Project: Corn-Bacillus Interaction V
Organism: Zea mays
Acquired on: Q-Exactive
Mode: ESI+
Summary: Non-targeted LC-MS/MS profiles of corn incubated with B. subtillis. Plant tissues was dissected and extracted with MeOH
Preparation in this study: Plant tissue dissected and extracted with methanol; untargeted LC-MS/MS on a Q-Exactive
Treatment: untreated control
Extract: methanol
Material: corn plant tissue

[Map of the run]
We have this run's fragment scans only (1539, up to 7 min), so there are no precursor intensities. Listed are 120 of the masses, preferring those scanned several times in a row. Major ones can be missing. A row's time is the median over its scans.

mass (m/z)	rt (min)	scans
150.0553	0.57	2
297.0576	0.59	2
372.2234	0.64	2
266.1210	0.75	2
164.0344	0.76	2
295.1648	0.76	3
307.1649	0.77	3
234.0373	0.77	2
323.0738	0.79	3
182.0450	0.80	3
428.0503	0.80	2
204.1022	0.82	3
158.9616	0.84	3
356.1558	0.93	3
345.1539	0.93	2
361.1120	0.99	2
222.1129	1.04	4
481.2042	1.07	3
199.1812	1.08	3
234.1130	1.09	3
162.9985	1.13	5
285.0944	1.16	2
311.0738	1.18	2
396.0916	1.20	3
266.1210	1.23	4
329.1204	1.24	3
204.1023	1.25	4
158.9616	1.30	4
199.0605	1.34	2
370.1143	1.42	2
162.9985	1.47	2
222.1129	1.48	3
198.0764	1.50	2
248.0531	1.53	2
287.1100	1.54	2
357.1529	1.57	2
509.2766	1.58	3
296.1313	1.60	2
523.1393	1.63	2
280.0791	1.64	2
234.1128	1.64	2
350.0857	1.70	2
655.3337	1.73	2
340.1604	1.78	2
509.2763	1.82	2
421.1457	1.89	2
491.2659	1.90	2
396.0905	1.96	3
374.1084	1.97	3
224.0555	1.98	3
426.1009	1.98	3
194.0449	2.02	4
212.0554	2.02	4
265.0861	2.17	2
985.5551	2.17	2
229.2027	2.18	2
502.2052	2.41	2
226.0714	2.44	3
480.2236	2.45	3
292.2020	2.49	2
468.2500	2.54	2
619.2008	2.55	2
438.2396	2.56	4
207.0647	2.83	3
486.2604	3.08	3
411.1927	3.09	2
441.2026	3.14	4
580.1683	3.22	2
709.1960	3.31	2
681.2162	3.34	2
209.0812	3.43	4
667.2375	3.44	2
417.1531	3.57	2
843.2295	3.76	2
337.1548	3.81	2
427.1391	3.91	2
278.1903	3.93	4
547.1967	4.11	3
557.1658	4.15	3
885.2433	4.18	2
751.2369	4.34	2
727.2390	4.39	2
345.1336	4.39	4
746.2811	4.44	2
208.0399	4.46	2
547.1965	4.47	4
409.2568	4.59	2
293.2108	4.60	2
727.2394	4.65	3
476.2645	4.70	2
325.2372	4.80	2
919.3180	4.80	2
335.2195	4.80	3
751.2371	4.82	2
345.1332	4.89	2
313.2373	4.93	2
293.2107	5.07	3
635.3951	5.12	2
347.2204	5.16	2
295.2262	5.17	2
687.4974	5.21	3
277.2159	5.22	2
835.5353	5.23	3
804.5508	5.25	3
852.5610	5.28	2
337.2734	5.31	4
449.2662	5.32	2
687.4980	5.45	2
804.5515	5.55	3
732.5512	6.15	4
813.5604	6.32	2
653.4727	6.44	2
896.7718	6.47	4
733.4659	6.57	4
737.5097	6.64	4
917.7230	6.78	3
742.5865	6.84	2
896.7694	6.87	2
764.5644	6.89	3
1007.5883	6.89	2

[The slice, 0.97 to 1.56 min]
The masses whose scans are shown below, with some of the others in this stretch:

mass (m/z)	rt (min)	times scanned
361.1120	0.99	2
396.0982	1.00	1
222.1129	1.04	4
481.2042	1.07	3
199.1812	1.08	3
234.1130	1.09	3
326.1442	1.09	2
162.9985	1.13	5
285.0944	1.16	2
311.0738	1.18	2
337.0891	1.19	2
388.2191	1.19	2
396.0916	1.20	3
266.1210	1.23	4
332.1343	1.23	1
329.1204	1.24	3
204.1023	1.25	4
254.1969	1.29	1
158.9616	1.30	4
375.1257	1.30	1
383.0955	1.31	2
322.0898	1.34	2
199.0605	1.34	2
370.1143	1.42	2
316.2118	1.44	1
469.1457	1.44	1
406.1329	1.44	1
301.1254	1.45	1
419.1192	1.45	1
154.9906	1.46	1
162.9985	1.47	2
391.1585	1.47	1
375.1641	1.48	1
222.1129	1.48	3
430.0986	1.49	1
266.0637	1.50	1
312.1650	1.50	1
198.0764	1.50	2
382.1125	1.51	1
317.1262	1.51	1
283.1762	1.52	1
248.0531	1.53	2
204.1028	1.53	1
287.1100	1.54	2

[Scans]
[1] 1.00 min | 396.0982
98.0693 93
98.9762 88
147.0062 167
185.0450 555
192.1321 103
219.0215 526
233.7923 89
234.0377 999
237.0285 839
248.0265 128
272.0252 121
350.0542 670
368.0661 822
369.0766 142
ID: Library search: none. No confident formula. Losses from the precursor: C2H4 to 368.0661.

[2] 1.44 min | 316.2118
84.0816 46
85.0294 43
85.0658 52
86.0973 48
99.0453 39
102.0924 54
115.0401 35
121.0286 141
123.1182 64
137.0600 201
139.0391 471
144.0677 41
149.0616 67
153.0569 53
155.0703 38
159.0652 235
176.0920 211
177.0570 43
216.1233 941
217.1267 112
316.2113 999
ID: Best ion formula, uncertain: C16H30NO5+. Confidence 0.71.
Ranked candidates for C16H29NO5 [M+H]+:
- COC(=O)CCC(=O)OCCN1C(C)(C)CC(O)CC1(C)C (42%)
- none of these (58%)
Peaks:
- 84.0816 C5H10N+
- 85.0294 C4H5O2+
- 85.0658 C5H9O+
- 86.0973 C5H12N+
- 102.0924 C5H12NO+
- 121.0286 C7H5O2+
- 137.0600 C8H9O2+
- 139.0391 C7H7O3+
- 155.0703 C8H11O3+ (loss of C8H19NO2)
- 159.0652 C7H11O4+ (loss of C9H19NO)
- 176.0920 C7H14NO4+ (loss of C9H16O)
- 216.1233 C10H18NO4+ (loss of C6H12O)
- 316.2113 C16H30NO5+ (precursor)

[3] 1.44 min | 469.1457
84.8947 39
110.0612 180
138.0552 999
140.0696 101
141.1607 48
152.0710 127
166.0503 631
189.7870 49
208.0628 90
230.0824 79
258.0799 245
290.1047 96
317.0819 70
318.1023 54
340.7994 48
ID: Likely metal adduct ion. Confidence 0.52.

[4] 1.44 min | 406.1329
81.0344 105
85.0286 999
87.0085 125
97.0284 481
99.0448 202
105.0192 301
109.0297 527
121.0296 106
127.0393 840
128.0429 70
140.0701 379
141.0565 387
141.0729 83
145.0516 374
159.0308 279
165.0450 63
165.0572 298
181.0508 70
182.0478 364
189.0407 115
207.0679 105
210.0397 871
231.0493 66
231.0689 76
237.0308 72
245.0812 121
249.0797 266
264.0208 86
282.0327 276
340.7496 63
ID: Best ion formula, uncertain: C16H24NO11+. This scan alone may not settle the call. Confidence 0.80.
Peaks:
- 81.0344 C5H5O+
- 85.0286 C4H5O2+
- 87.0085 C3H3O3+
- 97.0284 C5H5O2+
- 99.0448 C5H7O2+
- 105.0192 C3H5O4+
- 127.0393 C6H7O3+
- 159.0308 C9H5NO2+•
- 165.0572 C12H7N+•
- 207.0679 C14H9NO+•
- 210.0397 C9H8NO5+ (loss of C7H16O6)
- 231.0493 C9H11O7+ (loss of C7H13NO4)
- 245.0812 C14H13O4+

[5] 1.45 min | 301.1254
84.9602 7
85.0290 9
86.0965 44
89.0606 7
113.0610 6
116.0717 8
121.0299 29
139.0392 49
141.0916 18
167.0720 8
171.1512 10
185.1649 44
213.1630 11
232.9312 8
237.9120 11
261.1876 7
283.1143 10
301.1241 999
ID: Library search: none. No confident formula. Losses from the precursor: H2O to 283.1143. Small ions: 141.0916 C8H13O2+, 89.0606 C4H9O2+, 86.0965 C5H12N+, 85.0290 C4H5O2+.

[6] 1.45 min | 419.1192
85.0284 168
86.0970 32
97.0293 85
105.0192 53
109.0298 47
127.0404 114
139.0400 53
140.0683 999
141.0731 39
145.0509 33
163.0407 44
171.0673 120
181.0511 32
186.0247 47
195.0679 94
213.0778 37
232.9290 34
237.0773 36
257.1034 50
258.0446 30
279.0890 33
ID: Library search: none. No confident formula. Small ions: 97.0293 C5H5O2+, 85.0284 C4H5O2+.

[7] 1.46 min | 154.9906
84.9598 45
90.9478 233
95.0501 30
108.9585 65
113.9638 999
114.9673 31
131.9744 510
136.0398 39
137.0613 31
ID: Likely inorganic or metal-containing ion. Confidence 0.80.

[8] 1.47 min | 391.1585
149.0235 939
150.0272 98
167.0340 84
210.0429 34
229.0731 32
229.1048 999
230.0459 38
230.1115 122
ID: Best ion formula, uncertain: C15H28NaO10+. Confidence 0.57.
Peaks:
- 149.0235 C8H5O3+
- 167.0340 C8H7O4+
- 229.1048 C9H18NaO5+ (loss of C6H10O5)

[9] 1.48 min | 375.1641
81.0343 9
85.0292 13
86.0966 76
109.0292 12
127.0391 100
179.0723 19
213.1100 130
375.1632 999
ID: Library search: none. No confident formula. Losses from the precursor: C6H10O5 to 213.1100. Small ions: 127.0391 C6H7O3+, 109.0292 C6H5O2+, 86.0966 C5H12N+, 85.0292 C4H5O2+, 81.0343 C5H5O+.

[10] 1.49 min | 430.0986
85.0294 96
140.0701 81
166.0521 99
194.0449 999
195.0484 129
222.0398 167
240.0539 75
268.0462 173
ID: C17H20NO12+; most likely C17H19NO12 as [M+H]+. No structure assigned. Confidence 0.84.
Peaks:
- 85.0294 C4H5O2+
- 140.0701 C7H10NO2+
- 194.0449 C9H8NO4+
- 222.0398 C10H8NO5+
- 268.0462 C11H10NO7+ (loss of C6H10O5)

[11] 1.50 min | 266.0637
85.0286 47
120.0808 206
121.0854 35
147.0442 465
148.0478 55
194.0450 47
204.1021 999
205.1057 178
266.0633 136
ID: Best ion formula, uncertain: C10H13NNaO6+. This ion alone may not settle the call. Much of the strong signal is not assigned to this ion.

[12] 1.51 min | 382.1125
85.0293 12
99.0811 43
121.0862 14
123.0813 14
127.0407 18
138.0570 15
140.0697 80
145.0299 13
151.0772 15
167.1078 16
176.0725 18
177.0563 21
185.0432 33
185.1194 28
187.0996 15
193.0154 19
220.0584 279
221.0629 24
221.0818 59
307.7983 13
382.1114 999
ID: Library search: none. No confident formula. Losses from the precursor: C6H10O5 to 220.0584. Small ions: 123.0813 C8H11O+, 99.0811 C6H11O+.

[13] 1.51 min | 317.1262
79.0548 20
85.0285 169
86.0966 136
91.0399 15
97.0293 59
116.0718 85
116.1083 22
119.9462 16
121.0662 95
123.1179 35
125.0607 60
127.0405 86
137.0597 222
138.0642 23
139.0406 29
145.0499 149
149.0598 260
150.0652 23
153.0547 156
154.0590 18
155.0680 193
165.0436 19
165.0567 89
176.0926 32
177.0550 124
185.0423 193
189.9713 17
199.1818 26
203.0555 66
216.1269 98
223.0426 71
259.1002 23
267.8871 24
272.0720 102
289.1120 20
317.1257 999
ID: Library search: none. No confident formula. Small ions: 153.0547 C8H9O3+, 97.0293 C5H5O2+, 86.0966 C5H12N+, 85.0285 C4H5O2+, 79.0548 C6H7+.

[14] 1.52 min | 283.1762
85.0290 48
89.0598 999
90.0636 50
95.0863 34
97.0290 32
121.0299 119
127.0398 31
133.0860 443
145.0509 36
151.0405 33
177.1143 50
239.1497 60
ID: Likely Hexaethylene glycol, OCCOCCOCCOCCOCCOCCO (C12H26O7, [M+H]+). Confidence 0.80. Likely class: Organooxygen compounds.
Ranked candidates for C12H26O7 [M+H]+:
- Hexaethylene glycol, OCCOCCOCCOCCOCCOCCO (80%)
- none of these (20%)
Peaks:
- 85.0290 C4H5O2+
- 89.0598 C4H9O2+ (*CCOCCO)
- 133.0860 C6H13O3+ (*CCOCCOCCO)
- 239.1497 C10H23O6+ (loss of C2H4O)

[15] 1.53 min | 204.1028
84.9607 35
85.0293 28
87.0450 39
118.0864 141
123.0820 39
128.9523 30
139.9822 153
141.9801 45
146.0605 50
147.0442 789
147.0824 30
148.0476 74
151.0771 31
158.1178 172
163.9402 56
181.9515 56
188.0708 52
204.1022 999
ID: Best ion formula, uncertain: C12H14NO2+. This scan alone may not settle the call. Confidence 0.80.
Peaks:
- 87.0450 C4H7O2+ (loss of C8H7N)
- 146.0605 C9H8NO+ (loss of C3H6O)
- 147.0442 C9H7O2+ (loss of C3H7N)
- 188.0708 C11H10NO2+ (loss of CH4)
- 204.1022 C12H14NO2+ (precursor)

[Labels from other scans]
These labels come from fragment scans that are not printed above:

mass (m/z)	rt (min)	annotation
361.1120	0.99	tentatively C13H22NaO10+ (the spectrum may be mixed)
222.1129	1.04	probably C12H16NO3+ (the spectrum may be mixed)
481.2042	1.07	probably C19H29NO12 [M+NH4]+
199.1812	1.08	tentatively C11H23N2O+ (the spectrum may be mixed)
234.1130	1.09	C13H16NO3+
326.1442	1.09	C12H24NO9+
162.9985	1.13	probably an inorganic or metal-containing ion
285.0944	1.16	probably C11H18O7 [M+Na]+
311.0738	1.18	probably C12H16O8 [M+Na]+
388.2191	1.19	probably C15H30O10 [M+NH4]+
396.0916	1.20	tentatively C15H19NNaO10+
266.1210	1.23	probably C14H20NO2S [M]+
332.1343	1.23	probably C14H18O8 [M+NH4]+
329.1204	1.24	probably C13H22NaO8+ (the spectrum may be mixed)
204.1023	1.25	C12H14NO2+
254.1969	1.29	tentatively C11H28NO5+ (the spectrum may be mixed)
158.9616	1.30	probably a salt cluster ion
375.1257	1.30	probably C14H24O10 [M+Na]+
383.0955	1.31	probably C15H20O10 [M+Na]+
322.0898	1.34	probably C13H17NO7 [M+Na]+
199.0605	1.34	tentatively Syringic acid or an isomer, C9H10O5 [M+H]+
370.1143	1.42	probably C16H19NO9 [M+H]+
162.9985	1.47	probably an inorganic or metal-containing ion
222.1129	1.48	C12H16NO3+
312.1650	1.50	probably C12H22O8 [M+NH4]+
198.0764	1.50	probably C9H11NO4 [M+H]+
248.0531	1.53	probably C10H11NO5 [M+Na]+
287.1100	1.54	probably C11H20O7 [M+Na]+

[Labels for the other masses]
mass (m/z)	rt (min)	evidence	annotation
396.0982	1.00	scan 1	unknown
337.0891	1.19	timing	probably [M+Na]+ of the molecule that gives 332.1343 (C14H18O8)
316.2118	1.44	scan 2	tentatively C16H30NO5+
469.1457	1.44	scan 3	probably a metal adduct ion
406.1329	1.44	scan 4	tentatively C16H24NO11+
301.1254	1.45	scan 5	unknown
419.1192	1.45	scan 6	unknown
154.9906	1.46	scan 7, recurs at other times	probably an inorganic or metal-containing ion (perhaps background, or a peak's tail)
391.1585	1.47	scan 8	tentatively C15H28NaO10+
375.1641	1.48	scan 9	unknown
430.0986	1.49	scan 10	probably C17H19NO12 [M+H]+
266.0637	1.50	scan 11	tentatively C10H13NNaO6+ (the spectrum may be mixed)
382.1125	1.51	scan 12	unknown
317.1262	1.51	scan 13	unknown
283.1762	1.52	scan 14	likely Hexaethylene glycol, C12H26O7 [M+H]+, usually a lab contaminant
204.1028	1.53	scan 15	tentatively C12H14NO2+

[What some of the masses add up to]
- At 1.23 min, 2 masses probably come from one molecule, C14H18O8: 332.1343 [M+NH4]+ and 337.0891 [M+Na]+.